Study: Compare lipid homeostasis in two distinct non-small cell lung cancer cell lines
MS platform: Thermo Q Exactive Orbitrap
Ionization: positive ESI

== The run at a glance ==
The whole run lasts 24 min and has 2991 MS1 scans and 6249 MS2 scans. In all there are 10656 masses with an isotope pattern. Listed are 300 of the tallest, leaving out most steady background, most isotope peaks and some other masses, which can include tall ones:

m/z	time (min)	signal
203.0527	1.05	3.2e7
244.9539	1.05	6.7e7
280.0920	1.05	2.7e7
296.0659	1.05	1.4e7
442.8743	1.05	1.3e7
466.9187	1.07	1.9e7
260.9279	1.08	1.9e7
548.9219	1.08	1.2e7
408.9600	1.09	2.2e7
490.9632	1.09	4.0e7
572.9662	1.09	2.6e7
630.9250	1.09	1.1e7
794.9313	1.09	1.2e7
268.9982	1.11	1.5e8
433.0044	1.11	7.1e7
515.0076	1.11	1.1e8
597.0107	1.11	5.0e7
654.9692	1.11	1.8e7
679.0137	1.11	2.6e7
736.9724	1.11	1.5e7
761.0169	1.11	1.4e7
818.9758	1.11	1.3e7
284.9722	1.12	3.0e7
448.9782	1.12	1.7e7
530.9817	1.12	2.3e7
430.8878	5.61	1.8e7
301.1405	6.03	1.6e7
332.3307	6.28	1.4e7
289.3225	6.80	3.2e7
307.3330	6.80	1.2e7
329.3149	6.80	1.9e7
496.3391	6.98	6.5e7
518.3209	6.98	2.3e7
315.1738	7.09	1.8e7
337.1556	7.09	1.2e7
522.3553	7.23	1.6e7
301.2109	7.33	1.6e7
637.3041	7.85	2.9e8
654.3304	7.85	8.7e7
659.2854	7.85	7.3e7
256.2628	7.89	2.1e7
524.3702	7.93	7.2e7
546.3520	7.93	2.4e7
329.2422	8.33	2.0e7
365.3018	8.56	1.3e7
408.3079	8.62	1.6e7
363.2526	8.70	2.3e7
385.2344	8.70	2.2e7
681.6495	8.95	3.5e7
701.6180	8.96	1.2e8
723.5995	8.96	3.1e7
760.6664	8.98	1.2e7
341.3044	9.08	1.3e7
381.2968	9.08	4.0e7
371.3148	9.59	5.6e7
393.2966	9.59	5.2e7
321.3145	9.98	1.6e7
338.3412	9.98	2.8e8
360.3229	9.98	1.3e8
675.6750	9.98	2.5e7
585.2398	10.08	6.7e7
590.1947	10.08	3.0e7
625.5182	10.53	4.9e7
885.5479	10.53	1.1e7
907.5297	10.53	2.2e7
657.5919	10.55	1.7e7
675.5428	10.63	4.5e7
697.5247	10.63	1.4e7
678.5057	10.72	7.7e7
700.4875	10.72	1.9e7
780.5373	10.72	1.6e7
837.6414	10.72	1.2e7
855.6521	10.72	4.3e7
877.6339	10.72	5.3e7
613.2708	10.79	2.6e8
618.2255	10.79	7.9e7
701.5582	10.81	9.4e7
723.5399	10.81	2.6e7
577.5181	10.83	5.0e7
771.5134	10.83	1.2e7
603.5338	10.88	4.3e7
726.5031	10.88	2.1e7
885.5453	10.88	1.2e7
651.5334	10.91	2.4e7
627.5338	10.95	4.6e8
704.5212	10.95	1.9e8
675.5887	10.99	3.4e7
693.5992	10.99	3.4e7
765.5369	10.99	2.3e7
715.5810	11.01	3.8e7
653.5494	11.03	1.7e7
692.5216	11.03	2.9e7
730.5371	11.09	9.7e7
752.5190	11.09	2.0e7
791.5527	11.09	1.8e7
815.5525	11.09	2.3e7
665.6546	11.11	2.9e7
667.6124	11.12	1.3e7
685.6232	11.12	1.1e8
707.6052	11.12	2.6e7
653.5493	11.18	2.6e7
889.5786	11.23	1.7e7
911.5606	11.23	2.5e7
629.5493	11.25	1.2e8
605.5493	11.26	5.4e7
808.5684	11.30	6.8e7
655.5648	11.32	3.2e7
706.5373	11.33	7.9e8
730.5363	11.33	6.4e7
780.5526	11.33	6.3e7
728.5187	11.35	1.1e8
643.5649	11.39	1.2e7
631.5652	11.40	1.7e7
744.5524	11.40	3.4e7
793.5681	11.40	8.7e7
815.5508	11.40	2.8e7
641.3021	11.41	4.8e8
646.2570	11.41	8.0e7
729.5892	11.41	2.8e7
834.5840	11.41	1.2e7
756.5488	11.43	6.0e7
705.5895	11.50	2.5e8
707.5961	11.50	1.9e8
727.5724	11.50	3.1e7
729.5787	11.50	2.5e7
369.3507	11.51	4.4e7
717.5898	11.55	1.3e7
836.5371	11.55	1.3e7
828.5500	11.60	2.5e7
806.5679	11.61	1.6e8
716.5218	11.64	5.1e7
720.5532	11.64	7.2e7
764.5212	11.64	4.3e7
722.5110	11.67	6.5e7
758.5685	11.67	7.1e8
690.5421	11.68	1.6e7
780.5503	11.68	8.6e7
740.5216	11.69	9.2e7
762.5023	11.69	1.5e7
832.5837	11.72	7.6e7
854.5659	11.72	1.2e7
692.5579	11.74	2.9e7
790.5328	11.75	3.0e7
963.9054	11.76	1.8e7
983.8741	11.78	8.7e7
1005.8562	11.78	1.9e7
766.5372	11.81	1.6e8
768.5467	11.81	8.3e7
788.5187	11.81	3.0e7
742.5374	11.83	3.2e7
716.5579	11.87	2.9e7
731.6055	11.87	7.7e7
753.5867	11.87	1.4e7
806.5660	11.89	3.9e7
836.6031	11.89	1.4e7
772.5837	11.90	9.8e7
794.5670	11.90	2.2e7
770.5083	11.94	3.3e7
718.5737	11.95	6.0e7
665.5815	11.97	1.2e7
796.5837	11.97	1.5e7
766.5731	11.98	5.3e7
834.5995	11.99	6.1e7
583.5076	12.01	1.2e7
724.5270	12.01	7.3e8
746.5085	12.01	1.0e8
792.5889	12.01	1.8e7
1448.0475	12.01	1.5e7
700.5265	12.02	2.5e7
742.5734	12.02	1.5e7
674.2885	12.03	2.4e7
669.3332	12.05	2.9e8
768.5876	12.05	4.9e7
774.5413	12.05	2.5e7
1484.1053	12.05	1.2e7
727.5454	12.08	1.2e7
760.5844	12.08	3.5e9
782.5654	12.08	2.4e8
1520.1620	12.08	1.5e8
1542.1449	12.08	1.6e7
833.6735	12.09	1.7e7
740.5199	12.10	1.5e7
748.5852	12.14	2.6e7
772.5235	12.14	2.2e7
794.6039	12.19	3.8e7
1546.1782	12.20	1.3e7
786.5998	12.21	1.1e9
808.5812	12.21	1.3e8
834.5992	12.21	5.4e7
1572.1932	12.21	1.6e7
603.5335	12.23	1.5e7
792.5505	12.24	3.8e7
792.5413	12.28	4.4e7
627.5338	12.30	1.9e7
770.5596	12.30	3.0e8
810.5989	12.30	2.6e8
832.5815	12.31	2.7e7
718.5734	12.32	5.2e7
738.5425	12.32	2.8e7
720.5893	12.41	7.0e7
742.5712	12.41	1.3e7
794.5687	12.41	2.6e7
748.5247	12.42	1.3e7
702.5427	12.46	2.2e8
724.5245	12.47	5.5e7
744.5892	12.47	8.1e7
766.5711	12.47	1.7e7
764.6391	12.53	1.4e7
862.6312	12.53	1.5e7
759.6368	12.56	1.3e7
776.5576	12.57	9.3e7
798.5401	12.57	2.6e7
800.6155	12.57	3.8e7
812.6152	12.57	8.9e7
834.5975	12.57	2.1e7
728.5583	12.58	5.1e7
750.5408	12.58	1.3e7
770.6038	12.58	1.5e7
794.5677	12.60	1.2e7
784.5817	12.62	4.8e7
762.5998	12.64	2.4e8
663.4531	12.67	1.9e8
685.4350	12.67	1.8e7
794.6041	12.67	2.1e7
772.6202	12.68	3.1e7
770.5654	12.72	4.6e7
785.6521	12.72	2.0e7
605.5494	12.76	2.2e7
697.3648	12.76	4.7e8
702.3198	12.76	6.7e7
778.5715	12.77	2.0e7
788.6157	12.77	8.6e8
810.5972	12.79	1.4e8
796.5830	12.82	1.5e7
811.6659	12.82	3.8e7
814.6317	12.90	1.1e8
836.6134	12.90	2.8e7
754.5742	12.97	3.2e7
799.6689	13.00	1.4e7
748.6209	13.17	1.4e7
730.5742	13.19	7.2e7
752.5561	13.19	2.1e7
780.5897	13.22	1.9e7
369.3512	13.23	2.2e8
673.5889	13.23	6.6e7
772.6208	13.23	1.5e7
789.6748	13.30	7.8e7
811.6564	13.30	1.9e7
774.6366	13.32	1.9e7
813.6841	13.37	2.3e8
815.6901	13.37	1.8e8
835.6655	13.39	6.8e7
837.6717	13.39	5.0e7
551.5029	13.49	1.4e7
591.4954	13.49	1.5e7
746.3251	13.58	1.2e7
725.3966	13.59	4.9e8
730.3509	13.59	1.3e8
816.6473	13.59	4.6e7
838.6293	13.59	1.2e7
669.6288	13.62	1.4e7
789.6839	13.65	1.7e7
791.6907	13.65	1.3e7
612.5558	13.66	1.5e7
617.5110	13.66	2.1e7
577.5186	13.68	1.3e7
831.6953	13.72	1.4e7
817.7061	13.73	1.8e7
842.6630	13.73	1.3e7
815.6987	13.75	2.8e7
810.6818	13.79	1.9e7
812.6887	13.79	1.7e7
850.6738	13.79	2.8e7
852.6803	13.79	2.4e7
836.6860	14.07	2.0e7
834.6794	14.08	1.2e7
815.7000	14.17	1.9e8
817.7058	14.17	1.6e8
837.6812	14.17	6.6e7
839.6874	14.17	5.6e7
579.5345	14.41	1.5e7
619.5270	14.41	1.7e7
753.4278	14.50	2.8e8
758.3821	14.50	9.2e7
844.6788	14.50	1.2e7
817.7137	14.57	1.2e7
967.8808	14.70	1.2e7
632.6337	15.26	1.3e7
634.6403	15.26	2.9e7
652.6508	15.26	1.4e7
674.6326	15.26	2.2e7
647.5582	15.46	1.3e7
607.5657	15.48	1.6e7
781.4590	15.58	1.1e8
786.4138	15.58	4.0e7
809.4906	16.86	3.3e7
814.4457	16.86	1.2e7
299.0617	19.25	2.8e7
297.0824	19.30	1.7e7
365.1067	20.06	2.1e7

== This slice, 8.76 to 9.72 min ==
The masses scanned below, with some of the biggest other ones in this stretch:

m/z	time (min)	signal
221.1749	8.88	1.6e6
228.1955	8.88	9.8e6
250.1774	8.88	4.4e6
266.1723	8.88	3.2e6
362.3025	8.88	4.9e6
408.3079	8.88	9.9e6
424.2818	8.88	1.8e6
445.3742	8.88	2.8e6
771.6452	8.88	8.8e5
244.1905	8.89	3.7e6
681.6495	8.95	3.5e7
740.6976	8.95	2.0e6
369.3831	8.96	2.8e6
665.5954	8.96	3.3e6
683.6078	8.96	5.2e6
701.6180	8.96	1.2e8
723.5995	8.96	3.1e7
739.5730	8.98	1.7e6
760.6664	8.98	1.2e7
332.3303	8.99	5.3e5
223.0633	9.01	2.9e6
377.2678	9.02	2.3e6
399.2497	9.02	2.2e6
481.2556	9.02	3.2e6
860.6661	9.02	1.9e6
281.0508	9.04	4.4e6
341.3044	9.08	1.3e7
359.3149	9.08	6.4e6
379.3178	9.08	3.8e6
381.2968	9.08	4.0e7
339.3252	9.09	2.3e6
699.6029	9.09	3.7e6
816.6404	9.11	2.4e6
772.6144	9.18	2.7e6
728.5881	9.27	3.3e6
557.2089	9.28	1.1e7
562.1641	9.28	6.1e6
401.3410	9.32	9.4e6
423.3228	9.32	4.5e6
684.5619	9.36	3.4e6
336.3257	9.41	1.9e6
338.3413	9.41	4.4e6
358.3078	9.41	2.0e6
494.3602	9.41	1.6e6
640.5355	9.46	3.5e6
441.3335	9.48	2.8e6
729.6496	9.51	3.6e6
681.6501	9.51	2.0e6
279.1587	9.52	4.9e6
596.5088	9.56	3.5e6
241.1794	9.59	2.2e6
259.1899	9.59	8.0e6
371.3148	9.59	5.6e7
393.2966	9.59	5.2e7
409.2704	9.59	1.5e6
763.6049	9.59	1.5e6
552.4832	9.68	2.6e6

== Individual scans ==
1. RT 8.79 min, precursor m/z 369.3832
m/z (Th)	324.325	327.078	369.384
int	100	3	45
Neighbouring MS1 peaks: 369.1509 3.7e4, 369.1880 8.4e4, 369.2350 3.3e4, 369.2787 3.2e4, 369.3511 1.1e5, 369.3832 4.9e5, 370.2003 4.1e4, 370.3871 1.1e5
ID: [M+H]+ of C23H48N2O; probably Stearamidopropyl dimethylamine, CCCCCCCCCCCCCCCCCC(=O)NCCCN(C)C or a near isomer. Estimated probability 0.81. Class: Fatty Acyls.
Fragment ions:
- m/z 324.325 C21H42NO+
- m/z 369.384 C23H49N2O+ (precursor)

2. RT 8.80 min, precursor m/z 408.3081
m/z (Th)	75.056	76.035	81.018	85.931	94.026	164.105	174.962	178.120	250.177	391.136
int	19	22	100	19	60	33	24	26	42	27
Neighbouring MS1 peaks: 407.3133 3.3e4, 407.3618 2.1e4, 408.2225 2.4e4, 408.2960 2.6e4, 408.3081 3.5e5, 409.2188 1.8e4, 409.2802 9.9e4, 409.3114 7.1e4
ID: By mass alone: 75.056 C2H7N2O+. Ranked ion formulas (unconfirmed): C22H43NNaO4+, score 0.27.

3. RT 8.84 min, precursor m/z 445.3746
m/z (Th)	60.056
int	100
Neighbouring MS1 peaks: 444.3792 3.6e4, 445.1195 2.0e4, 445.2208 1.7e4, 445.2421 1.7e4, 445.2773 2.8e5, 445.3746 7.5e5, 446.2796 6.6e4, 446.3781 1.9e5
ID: Ranked ion formulas (unconfirmed): C23H49N4O4+, score 0.09.

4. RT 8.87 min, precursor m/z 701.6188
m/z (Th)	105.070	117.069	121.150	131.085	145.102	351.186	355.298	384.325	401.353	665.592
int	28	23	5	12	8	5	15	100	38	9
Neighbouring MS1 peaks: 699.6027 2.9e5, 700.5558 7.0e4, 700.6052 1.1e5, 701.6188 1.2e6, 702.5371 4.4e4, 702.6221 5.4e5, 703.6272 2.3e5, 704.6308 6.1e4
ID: Tentative composition C44H81N2O4+. Estimated probability 0.67. Class: Fatty Acyls.
Fragment ions:
- m/z 105.070 C8H9+
- m/z 117.069 C9H9+
- m/z 131.085 C10H11+
- m/z 145.102 C11H13+
- m/z 355.298 C25H39O+
- m/z 384.325 C26H42NO+
- m/z 401.353 C26H45N2O+
Ranked candidates for C44H80N2O4 [M+H]+:
- CCCCCCC(O)CCCCCCCCCCC(=O)NCc1cccc(CNC(=O)CCCCCCCCCCC(O)CCCCCC)c1: 33%
- something else: 67%

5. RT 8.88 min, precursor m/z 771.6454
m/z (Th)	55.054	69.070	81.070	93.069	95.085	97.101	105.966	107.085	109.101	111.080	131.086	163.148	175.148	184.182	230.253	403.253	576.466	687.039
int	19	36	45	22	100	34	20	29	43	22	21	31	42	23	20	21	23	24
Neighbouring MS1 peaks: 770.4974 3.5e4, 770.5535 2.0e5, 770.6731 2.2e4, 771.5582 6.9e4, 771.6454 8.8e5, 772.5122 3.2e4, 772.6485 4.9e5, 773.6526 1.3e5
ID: By mass alone: 163.148 C12H19+, 131.086 C10H11+, 111.080 C7H11O+, 109.101 C8H13+, 107.085 C8H11+, 97.101 C7H13+, 95.085 C7H11+, 93.069 C7H9+, 81.070 C6H9+, 69.070 C5H9+, 55.054 C4H7+.

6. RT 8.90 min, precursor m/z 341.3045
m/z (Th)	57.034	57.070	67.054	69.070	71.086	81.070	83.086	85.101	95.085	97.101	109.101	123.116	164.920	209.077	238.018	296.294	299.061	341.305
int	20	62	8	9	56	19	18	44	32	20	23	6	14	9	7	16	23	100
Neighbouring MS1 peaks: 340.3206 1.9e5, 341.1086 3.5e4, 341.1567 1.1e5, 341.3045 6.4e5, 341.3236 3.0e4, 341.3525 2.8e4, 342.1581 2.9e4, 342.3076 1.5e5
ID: Likely the lipid MG 18:0 (C21H42O4, [M+H-H2O]+). Estimated probability 0.90.
Fragment ions:
- m/z 57.034 C3H5O+
- m/z 57.070 C4H9+
- m/z 67.054 C5H7+
- m/z 69.070 C5H9+
- m/z 71.086 C5H11+
- m/z 81.070 C6H9+
- m/z 83.086 C6H11+
- m/z 85.101 C6H13+
- m/z 95.085 C7H11+
- m/z 97.101 C7H13+
- m/z 109.101 C8H13+
- m/z 123.116 C9H15+
- m/z 341.305 C21H41O3+ (precursor)

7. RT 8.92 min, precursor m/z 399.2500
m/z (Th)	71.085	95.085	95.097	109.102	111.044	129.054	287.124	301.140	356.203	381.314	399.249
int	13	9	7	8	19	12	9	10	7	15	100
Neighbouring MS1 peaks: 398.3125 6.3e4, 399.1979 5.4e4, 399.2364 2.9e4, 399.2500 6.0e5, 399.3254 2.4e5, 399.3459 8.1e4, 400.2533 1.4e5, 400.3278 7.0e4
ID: [M+Na]+ of C23H36O4; a weak lead is 1-O-heptyl 2-O-(6-methylheptyl) benzene-1,2-dicarboxylate, CCCCCCCOC(=O)c1ccccc1C(=O)OCCCCCC(C)C or something close to it. Estimated probability 0.51. Class: Benzene and substituted derivatives. Another ion of the same compound would help confirm this.
Fragment ions:
- m/z 71.085 C5H11+
- m/z 95.085 C7H11+
- m/z 109.102 C8H13+
- m/z 111.044 C6H7O2+
- m/z 129.054 C6H9O3+
- m/z 287.124 C15H20NaO4+
- m/z 301.140 C16H22NaO4+
- m/z 399.249 C23H36NaO4+ (precursor)

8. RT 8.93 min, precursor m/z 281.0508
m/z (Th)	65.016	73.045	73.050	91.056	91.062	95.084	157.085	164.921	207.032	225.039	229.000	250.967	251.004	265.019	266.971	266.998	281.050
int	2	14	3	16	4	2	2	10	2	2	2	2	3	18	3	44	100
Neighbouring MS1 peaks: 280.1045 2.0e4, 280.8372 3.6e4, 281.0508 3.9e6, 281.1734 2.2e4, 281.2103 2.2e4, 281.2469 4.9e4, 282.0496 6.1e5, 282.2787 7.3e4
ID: Reads as siloxane background ion. Estimated probability 0.95.

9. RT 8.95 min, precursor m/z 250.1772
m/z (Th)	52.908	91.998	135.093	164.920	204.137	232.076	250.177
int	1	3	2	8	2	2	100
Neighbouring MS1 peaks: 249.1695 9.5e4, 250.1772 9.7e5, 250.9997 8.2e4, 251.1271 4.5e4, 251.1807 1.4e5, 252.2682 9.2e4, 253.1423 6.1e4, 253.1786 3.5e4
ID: The ion is C13H25NNaO2+. Another ion of the same compound would help confirm this.

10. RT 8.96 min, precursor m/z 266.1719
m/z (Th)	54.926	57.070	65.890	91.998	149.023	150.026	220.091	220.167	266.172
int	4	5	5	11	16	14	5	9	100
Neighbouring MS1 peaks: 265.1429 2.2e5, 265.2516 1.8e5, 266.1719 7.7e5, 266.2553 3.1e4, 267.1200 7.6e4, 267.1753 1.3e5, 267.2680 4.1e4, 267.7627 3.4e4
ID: The ion is C13H25NNaO3+. Another ion of the same compound would help confirm this.

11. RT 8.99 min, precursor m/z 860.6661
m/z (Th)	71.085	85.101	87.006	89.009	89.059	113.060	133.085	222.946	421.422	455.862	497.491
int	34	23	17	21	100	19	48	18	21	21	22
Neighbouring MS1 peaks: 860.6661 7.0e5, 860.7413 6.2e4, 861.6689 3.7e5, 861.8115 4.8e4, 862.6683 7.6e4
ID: [M+NH4]+ of C44H90O14; a weak lead is CCCCCCCCCCCCCCCCCCOCCOCCOCCOCCOCCOCCOCCOCCOCCOCCOCCOCCOCCO or something close to it. Estimated probability 0.60.
Fragment ions:
- m/z 71.085 C5H11+
- m/z 85.101 C6H13+
- m/z 89.059 C4H9O2+
- m/z 113.060 C6H9O2+
- m/z 133.085 C6H13O3+

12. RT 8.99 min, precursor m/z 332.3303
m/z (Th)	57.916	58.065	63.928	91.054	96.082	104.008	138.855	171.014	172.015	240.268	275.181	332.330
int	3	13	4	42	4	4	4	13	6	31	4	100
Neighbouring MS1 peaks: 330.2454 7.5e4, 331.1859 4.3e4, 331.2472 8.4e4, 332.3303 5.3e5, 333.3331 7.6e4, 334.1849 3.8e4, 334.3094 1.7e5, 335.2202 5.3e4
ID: [M]+ of C23H42N; a weak lead is Benzyl-dimethyl-tetradecylammonium, CCCCCCCCCCCCCC[N+](C)(C)Cc1ccccc1 or something close to it. Estimated probability 0.60. Class: Benzene and substituted derivatives.
Fragment ions:
- m/z 58.065 C3H8N+
- m/z 91.054 C7H7+
- m/z 96.082 C6H10N+
- m/z 240.268 C16H34N+
- m/z 332.330 C23H42N+ (precursor)

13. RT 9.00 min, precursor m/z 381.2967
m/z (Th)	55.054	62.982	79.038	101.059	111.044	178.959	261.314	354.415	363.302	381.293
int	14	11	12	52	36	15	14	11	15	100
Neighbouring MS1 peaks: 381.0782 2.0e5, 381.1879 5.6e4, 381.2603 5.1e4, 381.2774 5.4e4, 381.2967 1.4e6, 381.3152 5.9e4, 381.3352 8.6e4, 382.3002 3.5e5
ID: By mass alone: 111.044 C6H7O2+, 101.059 C5H9O2+, 79.038 C2H7O3+, 55.054 C4H7+.

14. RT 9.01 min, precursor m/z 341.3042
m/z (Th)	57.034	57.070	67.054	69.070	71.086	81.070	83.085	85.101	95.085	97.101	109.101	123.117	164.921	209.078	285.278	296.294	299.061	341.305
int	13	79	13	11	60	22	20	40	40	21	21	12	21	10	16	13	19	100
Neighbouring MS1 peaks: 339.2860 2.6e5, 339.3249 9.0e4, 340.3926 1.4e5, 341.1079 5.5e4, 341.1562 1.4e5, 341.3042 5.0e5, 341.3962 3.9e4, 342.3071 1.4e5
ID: Likely the lipid MG 18:0 (C21H42O4, [M+H-H2O]+). Estimated probability 0.89.
Fragment ions:
- m/z 57.034 C3H5O+
- m/z 57.070 C4H9+
- m/z 67.054 C5H7+
- m/z 69.070 C5H9+
- m/z 71.086 C5H11+
- m/z 81.070 C6H9+
- m/z 83.085 C6H11+
- m/z 85.101 C6H13+
- m/z 95.085 C7H11+
- m/z 97.101 C7H13+
- m/z 109.101 C8H13+
- m/z 123.117 C9H15+
- m/z 285.278 C18H37O2+
- m/z 341.305 C21H41O3+ (precursor)

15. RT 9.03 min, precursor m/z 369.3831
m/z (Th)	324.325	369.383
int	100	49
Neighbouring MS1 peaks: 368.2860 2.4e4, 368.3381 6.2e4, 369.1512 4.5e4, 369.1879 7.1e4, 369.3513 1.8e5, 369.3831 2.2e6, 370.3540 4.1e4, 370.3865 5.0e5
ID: [M+H]+ of C23H48N2O; probably Stearamidopropyl dimethylamine, CCCCCCCCCCCCCCCCCC(=O)NCCCN(C)C or a near isomer. Estimated probability 0.81. Class: Fatty Acyls.
Fragment ions:
- m/z 324.325 C21H42NO+
- m/z 369.383 C23H49N2O+ (precursor)

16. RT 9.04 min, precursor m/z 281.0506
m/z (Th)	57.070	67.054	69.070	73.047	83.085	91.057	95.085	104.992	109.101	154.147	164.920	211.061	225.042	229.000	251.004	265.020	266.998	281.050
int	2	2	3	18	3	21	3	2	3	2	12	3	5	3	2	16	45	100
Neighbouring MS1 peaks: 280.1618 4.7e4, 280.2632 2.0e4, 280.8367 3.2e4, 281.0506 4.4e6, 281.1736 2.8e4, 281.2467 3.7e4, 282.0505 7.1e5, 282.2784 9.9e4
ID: Reads as siloxane background ion. Estimated probability 0.95.

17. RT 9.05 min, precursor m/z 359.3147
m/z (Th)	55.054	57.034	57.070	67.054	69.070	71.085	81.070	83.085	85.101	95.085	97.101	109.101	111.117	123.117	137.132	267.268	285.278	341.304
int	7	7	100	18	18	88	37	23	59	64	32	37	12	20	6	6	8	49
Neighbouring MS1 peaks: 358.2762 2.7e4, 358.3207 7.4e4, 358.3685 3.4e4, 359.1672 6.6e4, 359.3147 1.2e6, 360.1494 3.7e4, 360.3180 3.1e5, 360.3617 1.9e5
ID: Elutes with scan 6, and the two masses fit one molecule, C21H42O4, as [M+H-H2O]+ there and [M+H]+ here. [M+H]+ of MG 18:0, C21H42O4; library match, given at the level the spectrum supports. Branching and the place of the chain on the backbone are not determined. (monoacylglycerol).
Fragment ions:
- m/z 55.054 C4H7+
- m/z 57.034 C3H5O+
- m/z 57.070 C4H9+
- m/z 67.054 C5H7+
- m/z 69.070 C5H9+
- m/z 71.085 C5H11+
- m/z 81.070 C6H9+
- m/z 83.085 C6H11+
- m/z 85.101 C6H13+
- m/z 95.085 C7H11+
- m/z 97.101 C7H13+
- m/z 109.101 C8H13+
- m/z 111.117 C8H15+
- m/z 123.117 C9H15+
- m/z 137.132 C10H17+
- m/z 285.278 C18H37O2+
- m/z 341.304 C21H41O3+

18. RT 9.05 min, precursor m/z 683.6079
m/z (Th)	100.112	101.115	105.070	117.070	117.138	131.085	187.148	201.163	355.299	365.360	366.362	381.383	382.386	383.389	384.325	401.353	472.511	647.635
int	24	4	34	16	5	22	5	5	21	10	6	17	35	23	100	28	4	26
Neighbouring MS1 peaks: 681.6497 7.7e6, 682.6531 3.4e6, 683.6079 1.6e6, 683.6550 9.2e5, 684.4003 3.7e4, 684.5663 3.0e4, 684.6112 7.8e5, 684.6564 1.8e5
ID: By mass alone: 131.085 C10H11+, 117.070 C9H9+, 105.070 C8H9+, 100.112 C6H14N+.

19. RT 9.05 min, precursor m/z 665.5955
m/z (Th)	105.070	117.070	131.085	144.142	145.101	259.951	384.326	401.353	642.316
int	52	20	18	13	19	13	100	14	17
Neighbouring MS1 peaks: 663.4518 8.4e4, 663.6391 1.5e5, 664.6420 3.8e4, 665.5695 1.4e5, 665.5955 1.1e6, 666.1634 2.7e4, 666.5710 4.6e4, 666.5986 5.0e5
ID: Elutes with scan 4, and the two masses fit one molecule, C44H80N2O4, as [M+H]+ there and [M+H-2H2O]+ here. Without that clue: By mass alone: 145.101 C11H13+, 131.085 C10H11+, 117.070 C9H9+, 105.070 C8H9+. Ranked ion formulas (unconfirmed): C44H77N2O2+, score 0.32.

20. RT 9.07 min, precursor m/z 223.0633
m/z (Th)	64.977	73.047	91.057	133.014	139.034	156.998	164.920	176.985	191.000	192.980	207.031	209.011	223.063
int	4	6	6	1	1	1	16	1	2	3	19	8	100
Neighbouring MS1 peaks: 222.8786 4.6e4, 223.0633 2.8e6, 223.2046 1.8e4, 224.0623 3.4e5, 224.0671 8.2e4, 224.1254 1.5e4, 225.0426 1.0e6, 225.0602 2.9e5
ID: Reads as siloxane background ion. Estimated probability 0.95.

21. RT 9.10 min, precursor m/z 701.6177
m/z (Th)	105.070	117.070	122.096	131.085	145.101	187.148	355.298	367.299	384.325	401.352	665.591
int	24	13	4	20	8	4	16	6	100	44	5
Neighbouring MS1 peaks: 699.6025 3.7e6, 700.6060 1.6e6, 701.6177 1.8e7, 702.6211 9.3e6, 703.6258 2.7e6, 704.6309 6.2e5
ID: Tentative composition C44H81N2O4+. Estimated probability 0.67. Class: Fatty Acyls.
Fragment ions:
- m/z 105.070 C8H9+
- m/z 117.070 C9H9+
- m/z 131.085 C10H11+
- m/z 145.101 C11H13+
- m/z 187.148 C14H19+
- m/z 355.298 C25H39O+
- m/z 367.299 C26H39O+
- m/z 384.325 C26H42NO+
- m/z 401.352 C26H45N2O+
Ranked candidates for C44H80N2O4 [M+H]+:
- CCCCCCC(O)CCCCCCCCCCC(=O)NCc1cccc(CNC(=O)CCCCCCCCCCC(O)CCCCCC)c1: 33%
- something else: 67%

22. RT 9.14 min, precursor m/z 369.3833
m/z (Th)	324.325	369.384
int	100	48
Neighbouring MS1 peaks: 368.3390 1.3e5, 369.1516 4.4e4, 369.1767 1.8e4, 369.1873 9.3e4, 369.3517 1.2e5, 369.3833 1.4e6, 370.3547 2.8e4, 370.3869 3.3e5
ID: [M+H]+ of C23H48N2O; probably Stearamidopropyl dimethylamine, CCCCCCCCCCCCCCCCCC(=O)NCCCN(C)C or a near isomer. Estimated probability 0.77. Class: Fatty Acyls. A better scan would help confirm this.
Fragment ions:
- m/z 324.325 C21H42NO+
- m/z 369.384 C23H49N2O+ (precursor)

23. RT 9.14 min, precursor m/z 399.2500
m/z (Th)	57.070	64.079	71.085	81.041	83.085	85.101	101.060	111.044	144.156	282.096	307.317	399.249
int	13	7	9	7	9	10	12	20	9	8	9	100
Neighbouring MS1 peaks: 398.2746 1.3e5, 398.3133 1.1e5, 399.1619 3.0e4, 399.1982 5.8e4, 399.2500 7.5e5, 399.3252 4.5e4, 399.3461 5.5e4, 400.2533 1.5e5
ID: [M+Na]+ of C23H36O4; a weak lead is 1-O-heptyl 2-O-(6-methylheptyl) benzene-1,2-dicarboxylate, CCCCCCCOC(=O)c1ccccc1C(=O)OCCCCCC(C)C or something close to it. Estimated probability 0.51. Class: Benzene and substituted derivatives. Another ion of the same compound would help confirm this.
Fragment ions:
- m/z 57.070 C4H9+
- m/z 71.085 C5H11+
- m/z 83.085 C6H11+
- m/z 85.101 C6H13+
- m/z 101.060 C5H9O2+
- m/z 111.044 C6H7O2+
- m/z 399.249 C23H36NaO4+ (precursor)

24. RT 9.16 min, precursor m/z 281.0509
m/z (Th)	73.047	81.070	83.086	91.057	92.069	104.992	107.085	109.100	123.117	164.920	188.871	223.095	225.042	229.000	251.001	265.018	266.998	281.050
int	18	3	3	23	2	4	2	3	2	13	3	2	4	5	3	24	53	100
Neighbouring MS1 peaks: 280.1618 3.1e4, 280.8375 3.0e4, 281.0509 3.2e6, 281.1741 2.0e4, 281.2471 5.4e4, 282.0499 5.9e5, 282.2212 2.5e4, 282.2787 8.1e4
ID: Reads as siloxane background ion. Estimated probability 0.95.

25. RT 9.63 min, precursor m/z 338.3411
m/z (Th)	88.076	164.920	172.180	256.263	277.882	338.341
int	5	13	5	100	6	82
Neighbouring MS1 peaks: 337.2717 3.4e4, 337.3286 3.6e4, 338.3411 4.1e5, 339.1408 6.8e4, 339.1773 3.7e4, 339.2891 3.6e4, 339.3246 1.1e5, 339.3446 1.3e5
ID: The ion is C22H44NO+. Estimated probability 0.96.
Fragment ions:
- m/z 88.076 C4H10NO+
- m/z 256.263 C16H34NO+
- m/z 338.341 C22H44NO+ (precursor)
Ranked candidates for C22H43NO [M+H]+:
- N-cyclohexylhexadecanamide, CCCCCCCCCCCCCCCC(=O)NC1CCCCC1: 35%
- something else: 65%

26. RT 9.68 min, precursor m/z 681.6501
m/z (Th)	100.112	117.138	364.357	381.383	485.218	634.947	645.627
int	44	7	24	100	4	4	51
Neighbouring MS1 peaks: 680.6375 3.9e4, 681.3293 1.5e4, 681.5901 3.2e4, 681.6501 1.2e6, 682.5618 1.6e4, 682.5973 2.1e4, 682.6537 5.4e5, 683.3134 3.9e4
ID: C42H85N2O4+; most likely C42H84N2O4 as [M+H]+. No structure assigned. Estimated probability 0.99. Class: Fatty Acyls.
Fragment ions:
- m/z 100.112 C6H14N+
- m/z 117.138 C6H17N2+
- m/z 364.357 C24H46NO+
- m/z 381.383 C24H49N2O+
- m/z 645.627 C42H81N2O2+

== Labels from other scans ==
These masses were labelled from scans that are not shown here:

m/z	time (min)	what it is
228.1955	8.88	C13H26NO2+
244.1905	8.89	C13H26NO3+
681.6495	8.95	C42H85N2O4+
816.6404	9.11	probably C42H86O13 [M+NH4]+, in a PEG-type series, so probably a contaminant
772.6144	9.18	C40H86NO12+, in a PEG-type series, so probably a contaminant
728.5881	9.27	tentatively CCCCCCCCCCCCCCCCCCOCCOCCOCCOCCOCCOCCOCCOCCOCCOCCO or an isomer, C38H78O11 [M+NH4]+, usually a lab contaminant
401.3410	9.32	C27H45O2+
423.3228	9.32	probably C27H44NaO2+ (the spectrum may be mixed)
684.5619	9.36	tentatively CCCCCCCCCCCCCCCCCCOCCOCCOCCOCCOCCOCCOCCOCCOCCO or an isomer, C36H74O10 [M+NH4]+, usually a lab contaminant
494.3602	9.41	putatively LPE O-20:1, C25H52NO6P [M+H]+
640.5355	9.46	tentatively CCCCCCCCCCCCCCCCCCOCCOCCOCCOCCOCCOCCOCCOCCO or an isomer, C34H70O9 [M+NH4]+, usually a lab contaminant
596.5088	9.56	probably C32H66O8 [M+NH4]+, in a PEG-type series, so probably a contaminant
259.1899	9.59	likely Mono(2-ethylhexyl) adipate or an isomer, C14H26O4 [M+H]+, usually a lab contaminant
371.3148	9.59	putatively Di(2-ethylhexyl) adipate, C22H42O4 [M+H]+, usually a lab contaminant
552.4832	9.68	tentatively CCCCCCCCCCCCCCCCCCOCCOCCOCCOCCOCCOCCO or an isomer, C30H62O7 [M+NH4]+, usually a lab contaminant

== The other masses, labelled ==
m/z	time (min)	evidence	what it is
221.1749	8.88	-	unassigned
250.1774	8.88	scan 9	probably C13H25NNaO2+
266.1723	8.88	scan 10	probably C13H25NNaO3+
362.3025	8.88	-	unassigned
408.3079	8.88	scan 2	unassigned
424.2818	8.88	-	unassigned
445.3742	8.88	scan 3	unassigned
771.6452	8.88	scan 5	unassigned
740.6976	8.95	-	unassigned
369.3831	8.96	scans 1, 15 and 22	likely Stearamidopropyl dimethylamine or an isomer, C23H48N2O [M+H]+, usually a lab contaminant
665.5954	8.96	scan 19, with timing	probably [M+H-2H2O]+ of the molecule that gives 701.6180 (tentatively C44H80N2O4)
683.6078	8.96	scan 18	unassigned
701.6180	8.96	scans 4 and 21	tentatively C44H81N2O4+, which with 723.5995, 739.5730 and 665.5954 fits [M+H]+ of C44H80N2O4
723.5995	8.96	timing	probably [M+Na]+ of the molecule that gives 701.6180 (tentatively C44H80N2O4)
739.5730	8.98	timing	probably [M+K]+ of the molecule that gives 701.6180 (tentatively C44H80N2O4)
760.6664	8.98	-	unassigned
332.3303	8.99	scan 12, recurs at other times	tentatively Benzyl-dimethyl-tetradecylammonium or an isomer, C23H42N [M]+, usually a lab contaminant (perhaps background, or a peak's tail)
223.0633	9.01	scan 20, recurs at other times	probably a siloxane background ion (perhaps background, or a peak's tail)
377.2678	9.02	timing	probably [M+H]+ of the molecule that gives 399.2497 (C23H36O4), usually a lab contaminant
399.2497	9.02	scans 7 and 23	tentatively 1-O-heptyl 2-O-(6-methylheptyl) benzene-1,2-dicarboxylate or an isomer, C23H36O4 [M+Na]+, usually a lab contaminant
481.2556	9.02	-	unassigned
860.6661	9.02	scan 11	tentatively CCCCCCCCCCCCCCCCCCOCCOCCOCCOCCOCCOCCOCCOCCOCCOCCOCCOCCOCCO or an isomer, C44H90O14 [M+NH4]+, usually a lab contaminant
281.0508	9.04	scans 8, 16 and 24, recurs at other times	probably a siloxane background ion (perhaps background, or a peak's tail)
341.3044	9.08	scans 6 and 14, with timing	probably [M+H-H2O]+ of the molecule that gives 359.3149 (putatively MG 18:0)
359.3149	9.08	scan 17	putatively MG 18:0, C21H42O4 [M+H]+
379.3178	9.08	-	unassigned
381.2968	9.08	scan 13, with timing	probably [M+Na]+ of the molecule that gives 359.3149 (putatively MG 18:0)
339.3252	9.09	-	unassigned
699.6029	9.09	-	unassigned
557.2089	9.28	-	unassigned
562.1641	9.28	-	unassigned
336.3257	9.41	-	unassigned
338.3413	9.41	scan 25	C22H44NO+
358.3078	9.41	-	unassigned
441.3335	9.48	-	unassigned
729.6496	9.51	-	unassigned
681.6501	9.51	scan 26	probably C42H84N2O4 [M+H]+
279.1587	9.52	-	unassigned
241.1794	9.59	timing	probably [M+H-H2O]+ of the molecule that gives 259.1899 (likely Mono(2-ethylhexyl) adipate or an isomer), usually a lab contaminant
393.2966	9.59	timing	probably [M+Na]+ of the molecule that gives 371.3148 (putatively Di(2-ethylhexyl) adipate), usually a lab contaminant
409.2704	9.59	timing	probably [M+K]+ of the molecule that gives 371.3148 (putatively Di(2-ethylhexyl) adipate), usually a lab contaminant
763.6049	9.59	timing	probably [2M+Na]+ of the molecule that gives 371.3148 (putatively Di(2-ethylhexyl) adipate), usually a lab contaminant

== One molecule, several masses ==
- At 8.96 min, 4 masses probably come from one molecule, C44H80N2O4: 701.6180 [M+H]+, 723.5995 [M+Na]+, 739.5730 [M+K]+ and 665.5954 [M+H-2H2O]+.
- At 9.02 min, 2 masses probably come from one molecule, tentatively 1-O-heptyl 2-O-(6-methylheptyl) benzene-1,2-dicarboxylate or an isomer (C23H36O4), usually a lab contaminant: 399.2497 [M+Na]+ and 377.2678 [M+H]+.
- At 9.08 min, 3 masses probably come from one molecule, putatively MG 18:0 (C21H42O4): 359.3149 [M+H]+, 381.2968 [M+Na]+ and 341.3044 [M+H-H2O]+.
- At 9.59 min, 4 masses probably come from one molecule, putatively Di(2-ethylhexyl) adipate (C22H42O4), usually a lab contaminant: 371.3148 [M+H]+, 393.2966 [M+Na]+, 409.2704 [M+K]+ and 763.6049 [2M+Na]+.
- At 9.59 min, 2 masses probably come from one molecule, likely Mono(2-ethylhexyl) adipate or an isomer (C14H26O4), usually a lab contaminant: 259.1899 [M+H]+ and 241.1794 [M+H-H2O]+.